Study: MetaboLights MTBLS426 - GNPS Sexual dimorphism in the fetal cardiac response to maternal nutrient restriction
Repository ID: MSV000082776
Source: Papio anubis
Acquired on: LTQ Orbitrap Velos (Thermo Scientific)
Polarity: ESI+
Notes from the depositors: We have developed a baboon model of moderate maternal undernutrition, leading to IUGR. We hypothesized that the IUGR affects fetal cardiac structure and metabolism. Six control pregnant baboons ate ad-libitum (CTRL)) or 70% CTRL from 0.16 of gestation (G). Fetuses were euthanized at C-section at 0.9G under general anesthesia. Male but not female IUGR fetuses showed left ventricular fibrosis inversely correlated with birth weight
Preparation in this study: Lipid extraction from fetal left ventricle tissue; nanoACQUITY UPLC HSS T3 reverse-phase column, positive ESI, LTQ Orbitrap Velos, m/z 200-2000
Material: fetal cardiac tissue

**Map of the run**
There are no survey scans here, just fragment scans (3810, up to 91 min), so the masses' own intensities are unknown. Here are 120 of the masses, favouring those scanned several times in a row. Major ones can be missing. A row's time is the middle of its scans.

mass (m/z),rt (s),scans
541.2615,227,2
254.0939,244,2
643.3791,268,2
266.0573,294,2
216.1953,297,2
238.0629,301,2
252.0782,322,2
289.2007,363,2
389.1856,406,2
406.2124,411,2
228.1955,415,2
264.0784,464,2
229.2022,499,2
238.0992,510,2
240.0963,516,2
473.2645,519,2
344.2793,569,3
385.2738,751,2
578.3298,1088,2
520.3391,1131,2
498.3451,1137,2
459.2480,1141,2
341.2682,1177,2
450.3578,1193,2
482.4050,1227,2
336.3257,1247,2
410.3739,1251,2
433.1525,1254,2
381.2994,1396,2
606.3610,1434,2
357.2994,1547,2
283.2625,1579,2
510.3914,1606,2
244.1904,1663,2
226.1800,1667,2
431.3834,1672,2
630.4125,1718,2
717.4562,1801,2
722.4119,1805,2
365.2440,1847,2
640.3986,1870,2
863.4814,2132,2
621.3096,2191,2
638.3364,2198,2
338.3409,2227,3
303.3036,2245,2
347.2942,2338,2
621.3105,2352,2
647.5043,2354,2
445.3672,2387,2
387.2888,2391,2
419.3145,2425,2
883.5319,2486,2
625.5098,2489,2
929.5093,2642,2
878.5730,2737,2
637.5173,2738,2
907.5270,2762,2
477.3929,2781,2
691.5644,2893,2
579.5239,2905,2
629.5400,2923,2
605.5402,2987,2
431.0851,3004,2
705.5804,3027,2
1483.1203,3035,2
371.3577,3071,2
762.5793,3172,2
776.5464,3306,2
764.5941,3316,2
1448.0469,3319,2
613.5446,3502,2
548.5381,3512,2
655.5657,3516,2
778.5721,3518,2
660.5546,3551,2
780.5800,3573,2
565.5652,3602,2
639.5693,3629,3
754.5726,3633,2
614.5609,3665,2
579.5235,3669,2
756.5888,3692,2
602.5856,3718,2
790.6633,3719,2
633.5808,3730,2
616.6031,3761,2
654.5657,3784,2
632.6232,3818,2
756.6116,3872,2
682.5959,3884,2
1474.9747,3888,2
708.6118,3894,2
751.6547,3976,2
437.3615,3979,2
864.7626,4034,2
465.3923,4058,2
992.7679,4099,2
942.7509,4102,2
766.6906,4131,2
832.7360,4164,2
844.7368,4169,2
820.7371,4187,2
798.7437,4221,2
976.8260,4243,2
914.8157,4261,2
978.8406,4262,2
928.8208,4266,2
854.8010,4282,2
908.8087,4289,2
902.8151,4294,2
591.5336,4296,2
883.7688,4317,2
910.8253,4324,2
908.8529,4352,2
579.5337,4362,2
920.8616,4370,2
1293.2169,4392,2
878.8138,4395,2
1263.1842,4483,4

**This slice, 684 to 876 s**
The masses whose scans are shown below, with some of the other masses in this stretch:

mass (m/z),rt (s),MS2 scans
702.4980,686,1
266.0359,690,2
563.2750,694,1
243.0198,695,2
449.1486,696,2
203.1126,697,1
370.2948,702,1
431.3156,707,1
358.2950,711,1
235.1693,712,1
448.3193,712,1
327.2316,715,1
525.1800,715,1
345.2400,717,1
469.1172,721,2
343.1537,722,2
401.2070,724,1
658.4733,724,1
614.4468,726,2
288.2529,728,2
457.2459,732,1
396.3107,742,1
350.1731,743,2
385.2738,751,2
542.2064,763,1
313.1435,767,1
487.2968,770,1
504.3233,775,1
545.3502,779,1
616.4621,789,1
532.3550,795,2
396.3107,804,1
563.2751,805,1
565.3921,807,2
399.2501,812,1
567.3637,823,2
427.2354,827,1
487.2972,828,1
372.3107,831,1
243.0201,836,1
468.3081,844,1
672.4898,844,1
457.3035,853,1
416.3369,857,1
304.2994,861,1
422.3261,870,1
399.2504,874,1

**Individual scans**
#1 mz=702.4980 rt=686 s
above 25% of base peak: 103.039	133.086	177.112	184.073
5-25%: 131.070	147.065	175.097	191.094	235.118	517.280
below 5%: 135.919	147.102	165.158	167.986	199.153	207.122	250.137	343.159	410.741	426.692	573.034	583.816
C34H72NO13+; most likely C34H68O13 as [M+NH4]+. No structure assigned.
Structure candidates for C34H68O13 [M+NH4]+, most likely first:
- CCCCCCCCOCCOCCOCCOCCOCCOCCOCCOCCOCCOCCOCC(=O)OC(C)(C)C, p=0.19
- CCCCCCCCCCCCOCCOCCOCCOCCOCCOCCOCCOCCOCCOCCOCC(=O)O, p=0.10
- CCCCCCCCCCCCOC(=O)COCCOCCOCCOCCOCCOCCOCCOCCOCCOCCO (in silico), p=0.03
- not listed, p=0.68
Peaks:
- 103.039 C4H7O3+
- 131.070 C6H11O3+
- 133.086 C6H13O3+
- 147.065 C6H11O4+
- 147.102 C7H15O3+
- 175.097 C8H15O4+
- 177.112 C8H17O4+
- 207.122 C9H19O5+
- 235.118 C10H19O6+
- 343.159 C13H27O10+

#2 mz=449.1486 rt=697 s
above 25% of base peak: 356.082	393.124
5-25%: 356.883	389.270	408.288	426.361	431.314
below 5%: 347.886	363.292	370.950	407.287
Tentative formulas, best first: C28H21N2O4+ 0.17.

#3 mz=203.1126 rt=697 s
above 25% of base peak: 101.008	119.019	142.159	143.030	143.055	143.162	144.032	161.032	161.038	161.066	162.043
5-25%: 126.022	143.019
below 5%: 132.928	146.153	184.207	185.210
Precursor loses C3H6 to 161.066.

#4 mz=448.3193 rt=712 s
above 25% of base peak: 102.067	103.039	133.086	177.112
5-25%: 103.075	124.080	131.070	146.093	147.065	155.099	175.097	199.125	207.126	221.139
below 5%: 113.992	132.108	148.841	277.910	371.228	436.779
Small ions: 133.086 C6H13O3+, 103.039 C4H7O3+.

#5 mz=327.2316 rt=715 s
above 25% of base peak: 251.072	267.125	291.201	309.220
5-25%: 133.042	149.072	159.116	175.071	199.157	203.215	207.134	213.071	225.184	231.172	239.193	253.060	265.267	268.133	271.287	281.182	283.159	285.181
Tentative composition C22H31O2+. Some main peaks are unassigned, so the spectrum may be mixed.

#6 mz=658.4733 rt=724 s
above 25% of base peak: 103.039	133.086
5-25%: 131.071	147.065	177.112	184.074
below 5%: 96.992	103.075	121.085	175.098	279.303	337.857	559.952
C32H68NO12+; most likely C32H64O12 as [M+NH4]+. No structure assigned. Likely class: Carboxylic acids and derivatives.
Structure candidates for C32H64O12 [M+NH4]+, most likely first:
- CCCCCCCCCCCCOCCOCCOCCOCCOCCOCCOCCOCCOCCOCC(=O)O, p=0.16
- CCCCCCCCOCCOCCOCCOCCOCCOCCOCCOCCOCCOCC(=O)OC(C)(C)C, p=0.13
- CCCCCCCCCCCCOC(=O)COCCOCCOCCOCCOCCOCCOCCOCCOCCO (in silico), p=0.04
- not listed, p=0.67
Peaks:
- 103.039 C4H7O3+
- 103.075 C5H11O2+
- 121.085 C5H13O3+
- 131.071 C6H11O3+
- 133.086 C6H13O3+
- 147.065 C6H11O4+
- 177.112 C8H17O4+

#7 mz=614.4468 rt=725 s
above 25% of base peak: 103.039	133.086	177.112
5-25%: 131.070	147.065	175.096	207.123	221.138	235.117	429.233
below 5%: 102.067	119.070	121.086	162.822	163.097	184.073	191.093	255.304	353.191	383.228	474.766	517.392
C30H64NO11+; most likely C30H60O11 as [M+NH4]+. No structure assigned.
Structure candidates for C30H60O11 [M+NH4]+, most likely first:
- CCCCCCCCCCCCOCCOCCOCCOCCOCCOCCOCCOCCOCC(=O)O, p=0.23
- CCCCCCCCOCCOCCOCCOCCOCCOCCOCCOCCOCC(=O)OC(C)(C)C, p=0.19
- not listed, p=0.58
Peaks:
- 103.039 C4H7O3+
- 131.070 C6H11O3+
- 133.086 C6H13O3+
- 147.065 C6H11O4+
- 163.097 C7H15O4+
- 175.096 C8H15O4+
- 177.112 C8H17O4+
- 207.123 C9H19O5+
- 221.138 C10H21O5+
- 235.117 C10H19O6+
- 383.228 C17H35O9+
- 429.233 C18H37O11+

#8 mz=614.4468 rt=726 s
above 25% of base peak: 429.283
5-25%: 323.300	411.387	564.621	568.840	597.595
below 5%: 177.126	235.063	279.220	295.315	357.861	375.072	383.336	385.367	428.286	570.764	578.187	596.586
Composition C30H64NO11+; not identified further. A better scan would help confirm this. Some main peaks are unassigned, so the spectrum may be mixed.

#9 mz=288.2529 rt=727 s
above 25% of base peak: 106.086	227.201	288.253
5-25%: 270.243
[M+H]+ of C16H33NO3; probably Lauryl diethanolamide, CCCCCCCCCCCC(=O)N(CCO)CCO or a near isomer.
Structure candidates for C16H33NO3 [M+H]+, most likely first:
- Lauryl diethanolamide, CCCCCCCCCCCC(=O)N(CCO)CCO, p=0.43
- not listed, p=0.57
Peaks:
- 106.086 C4H12NO2+
- 227.201 C14H27O2+ (loss of C2H7NO)
- 270.243 C16H32NO2+ (loss of H2O)
- 288.253 C16H34NO3+ precursor

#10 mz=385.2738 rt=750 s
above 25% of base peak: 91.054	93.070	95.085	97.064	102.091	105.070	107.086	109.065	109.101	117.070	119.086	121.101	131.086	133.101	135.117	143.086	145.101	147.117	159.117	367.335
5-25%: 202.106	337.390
Composition C25H37O3+; not identified further.
Peaks:
- 91.054 C7H7+
- 93.070 C7H9+
- 95.085 C7H11+
- 97.064 C6H9O+
- 105.070 C8H9+
- 107.086 C8H11+
- 109.065 C7H9O+
- 109.101 C8H13+
- 117.070 C9H9+
- 119.086 C9H11+
- 121.101 C9H13+
- 131.086 C10H11+
- 133.101 C10H13+
- 135.117 C10H15+
- 145.101 C11H13+
- 147.117 C11H15+
- 159.117 C12H15+

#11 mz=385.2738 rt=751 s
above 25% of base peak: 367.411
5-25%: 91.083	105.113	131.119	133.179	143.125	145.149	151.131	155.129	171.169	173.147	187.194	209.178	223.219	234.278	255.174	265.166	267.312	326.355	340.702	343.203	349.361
Composition C25H37O3+; not identified further. A better scan would help confirm this. Some main peaks are unassigned, so the spectrum may be mixed.

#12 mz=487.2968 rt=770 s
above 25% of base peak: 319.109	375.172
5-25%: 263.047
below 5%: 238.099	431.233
C29H44O4P+; most likely C29H43O4P as [M+H]+. No structure assigned.
Structure candidates for C29H43O4P [M+H]+, most likely first:
- CC(C)(C)c1cc2c(c(C(C)(C)C)c1)OP(=O)(O)Oc1c(cc(C(C)(C)C)cc1C(C)(C)C)C2, p=0.33
- CC(C)(C)c1ccc2c(C(C)(C)C)c1Cc1c(C(C)(C)C)ccc(c1C(C)(C)C)OP(=O)(O)O2, p=0.04
- COP1(=O)Oc2c(cc(C(C)(C)C)cc2C(C)(C)C)-c2cc(C(C)(C)C)cc(C(C)(C)C)c2O1, p=0.04
- CC(C)(C)c1cc2c(c(C(C)(C)C)c1)Cc1c(cc(C(C)(C)C)cc1C(C)(C)C)OP(=O)(O)O2, p=0.04
- not listed, p=0.55
Peaks:
- 263.047 C13H12O4P+
- 319.109 C17H20O4P+
- 375.172 C21H28O4P+

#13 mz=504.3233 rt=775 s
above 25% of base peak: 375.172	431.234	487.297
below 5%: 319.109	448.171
Tentative composition C29H47NO4P+.
Peaks:
- 375.172 C21H28O4P+
- 431.234 C25H36O4P+ (loss of C4H11N)
- 487.297 C29H44O4P+ (loss of NH3)

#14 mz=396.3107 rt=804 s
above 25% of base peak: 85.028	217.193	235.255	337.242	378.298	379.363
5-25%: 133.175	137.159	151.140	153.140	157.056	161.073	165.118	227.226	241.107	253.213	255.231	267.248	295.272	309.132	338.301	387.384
Tentative composition C23H42NO4+. Some main peaks are unassigned, so the spectrum may be mixed.

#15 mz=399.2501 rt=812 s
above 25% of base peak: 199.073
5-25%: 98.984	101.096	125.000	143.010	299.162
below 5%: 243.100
C18H39O7P, [M+H]+: Tri(butoxyethyl)phosphate or an isomer (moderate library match). C(COP(=O)(OCCOCCCC)OCCOCCCC)OCCCC.
Peaks:
- 125.000 C2H6O4P+
- 143.010 C2H8O5P+
- 199.073 C6H16O5P+
- 243.100 C8H20O6P+
- 299.162 C12H28O6P+

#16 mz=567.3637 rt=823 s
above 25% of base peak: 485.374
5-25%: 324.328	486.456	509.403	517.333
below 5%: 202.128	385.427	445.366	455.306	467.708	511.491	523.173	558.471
Tentative composition C30H51N2O8+. A better scan would help confirm this.

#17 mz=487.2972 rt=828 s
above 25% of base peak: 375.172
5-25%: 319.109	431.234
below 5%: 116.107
C29H44O4P+; most likely C29H43O4P as [M+H]+. No structure assigned. Likely class: Organic phosphoric acids and derivatives.
Structure candidates for C29H43O4P [M+H]+, most likely first:
- CC(C)(C)c1cc2c(c(C(C)(C)C)c1)OP(=O)(O)Oc1c(cc(C(C)(C)C)cc1C(C)(C)C)C2, p=0.32
- CC(C)(C)c1ccc2c(C(C)(C)C)c1Cc1c(C(C)(C)C)ccc(c1C(C)(C)C)OP(=O)(O)O2, p=0.04
- COP1(=O)Oc2c(cc(C(C)(C)C)cc2C(C)(C)C)-c2cc(C(C)(C)C)cc(C(C)(C)C)c2O1, p=0.04
- CC(C)(C)c1cc2c(c(C(C)(C)C)c1)Cc1c(cc(C(C)(C)C)cc1C(C)(C)C)OP(=O)(O)O2, p=0.04
- not listed, p=0.56
Peaks:
- 319.109 C17H20O4P+
- 375.172 C21H28O4P+
- 431.234 C25H36O4P+ (loss of C4H8)

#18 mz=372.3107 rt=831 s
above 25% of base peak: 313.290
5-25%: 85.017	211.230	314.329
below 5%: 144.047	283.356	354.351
Tentative composition C21H42NO4+. Some main peaks are unassigned, so the spectrum may be mixed.

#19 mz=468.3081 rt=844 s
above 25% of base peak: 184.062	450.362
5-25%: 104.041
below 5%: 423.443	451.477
Composition C22H47NO7P+; not identified further. A better scan would help confirm this. Some main peaks are unassigned, so the spectrum may be mixed.

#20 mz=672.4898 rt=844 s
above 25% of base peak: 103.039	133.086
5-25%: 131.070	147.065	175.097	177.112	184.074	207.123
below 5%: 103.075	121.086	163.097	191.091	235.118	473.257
C33H70NO12+; most likely C33H66O12 as [M+NH4]+. No structure assigned.
Structure candidates for C33H66O12 [M+NH4]+, most likely first:
- CCCCCCCCCCCCCOCCOCCOCCOCCOCCOCCOCCOCCOCCOCC(=O)O, p=0.18
- CCCCCCCCCCCCCOC(=O)COCCOCCOCCOCCOCCOCCOCCOCCOCCO (in silico), p=0.04
- not listed, p=0.78
Peaks:
- 103.039 C4H7O3+
- 131.070 C6H11O3+
- 133.086 C6H13O3+
- 147.065 C6H11O4+
- 163.097 C7H15O4+
- 175.097 C8H15O4+
- 177.112 C8H17O4+
- 207.123 C9H19O5+

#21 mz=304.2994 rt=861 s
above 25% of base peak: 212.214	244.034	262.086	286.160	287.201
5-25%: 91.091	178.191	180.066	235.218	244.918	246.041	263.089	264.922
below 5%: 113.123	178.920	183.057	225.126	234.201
Composition C21H38N+; not identified further. A better scan would help confirm this. Some main peaks are unassigned, so the spectrum may be mixed.

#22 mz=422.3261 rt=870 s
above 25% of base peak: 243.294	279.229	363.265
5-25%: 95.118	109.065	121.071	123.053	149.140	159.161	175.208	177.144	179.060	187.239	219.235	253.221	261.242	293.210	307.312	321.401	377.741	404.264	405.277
Tentative composition C25H44NO4+. A better scan would help confirm this. Some main peaks are unassigned, so the spectrum may be mixed.

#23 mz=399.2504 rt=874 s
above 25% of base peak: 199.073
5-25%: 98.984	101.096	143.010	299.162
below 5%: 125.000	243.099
Level 2: Tri(butoxyethyl)phosphate | C18H39O7P | [M+H]+ | CCCCOCCOP(=O)(OCCOCCCC)OCCOCCCC.
Peaks:
- 98.984 H4O4P+
- 101.096 C6H13O+ (*CCOCCCC)
- 125.000 C2H6O4P+
- 143.010 C2H8O5P+
- 199.073 C6H16O5P+
- 243.099 C8H20O6P+
- 299.162 C12H28O6P+ (*OP(=O)(OCCOCCCC)OCCOCCCC)

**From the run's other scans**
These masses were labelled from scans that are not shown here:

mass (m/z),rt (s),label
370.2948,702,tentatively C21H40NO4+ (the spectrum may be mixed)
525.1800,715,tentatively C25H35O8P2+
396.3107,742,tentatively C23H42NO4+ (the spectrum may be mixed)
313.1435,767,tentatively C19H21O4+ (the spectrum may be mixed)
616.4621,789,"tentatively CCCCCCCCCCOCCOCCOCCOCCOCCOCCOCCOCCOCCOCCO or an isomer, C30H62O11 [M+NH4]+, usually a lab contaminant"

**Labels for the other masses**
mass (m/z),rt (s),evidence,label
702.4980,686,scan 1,probably C34H68O13 [M+NH4]+
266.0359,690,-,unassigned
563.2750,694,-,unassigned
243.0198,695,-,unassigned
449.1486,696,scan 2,unassigned
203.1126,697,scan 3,unassigned
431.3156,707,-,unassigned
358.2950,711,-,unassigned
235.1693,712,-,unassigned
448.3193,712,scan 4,unassigned
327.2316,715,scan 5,tentatively C22H31O2+ (the spectrum may be mixed)
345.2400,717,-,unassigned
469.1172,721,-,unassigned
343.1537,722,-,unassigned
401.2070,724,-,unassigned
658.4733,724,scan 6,probably C32H64O12 [M+NH4]+
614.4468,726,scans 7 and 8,probably C30H60O11 [M+NH4]+
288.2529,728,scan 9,"likely Lauryl diethanolamide or an isomer, C16H33NO3 [M+H]+, usually a lab contaminant"
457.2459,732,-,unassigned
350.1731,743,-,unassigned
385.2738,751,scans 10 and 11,C25H37O3+
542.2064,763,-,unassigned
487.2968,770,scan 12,probably C29H43O4P [M+H]+
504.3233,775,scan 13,tentatively C29H47NO4P+
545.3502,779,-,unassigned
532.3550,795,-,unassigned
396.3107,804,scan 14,tentatively C23H42NO4+ (the spectrum may be mixed)
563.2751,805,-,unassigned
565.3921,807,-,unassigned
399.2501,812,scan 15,"tentatively Tri(butoxyethyl)phosphate or an isomer, C18H39O7P [M+H]+, usually a lab contaminant"
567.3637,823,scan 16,tentatively C30H51N2O8+
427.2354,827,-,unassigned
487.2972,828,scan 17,probably C29H43O4P [M+H]+
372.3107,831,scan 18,tentatively C21H42NO4+ (the spectrum may be mixed)
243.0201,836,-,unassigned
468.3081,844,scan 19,probably C22H47NO7P+ (the spectrum may be mixed)
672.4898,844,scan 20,probably C33H66O12 [M+NH4]+
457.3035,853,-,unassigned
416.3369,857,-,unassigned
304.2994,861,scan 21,probably C21H38N+ (the spectrum may be mixed)
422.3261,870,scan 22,tentatively C25H44NO4+ (the spectrum may be mixed)
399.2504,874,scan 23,"putatively Tri(butoxyethyl)phosphate, C18H39O7P [M+H]+, usually a lab contaminant"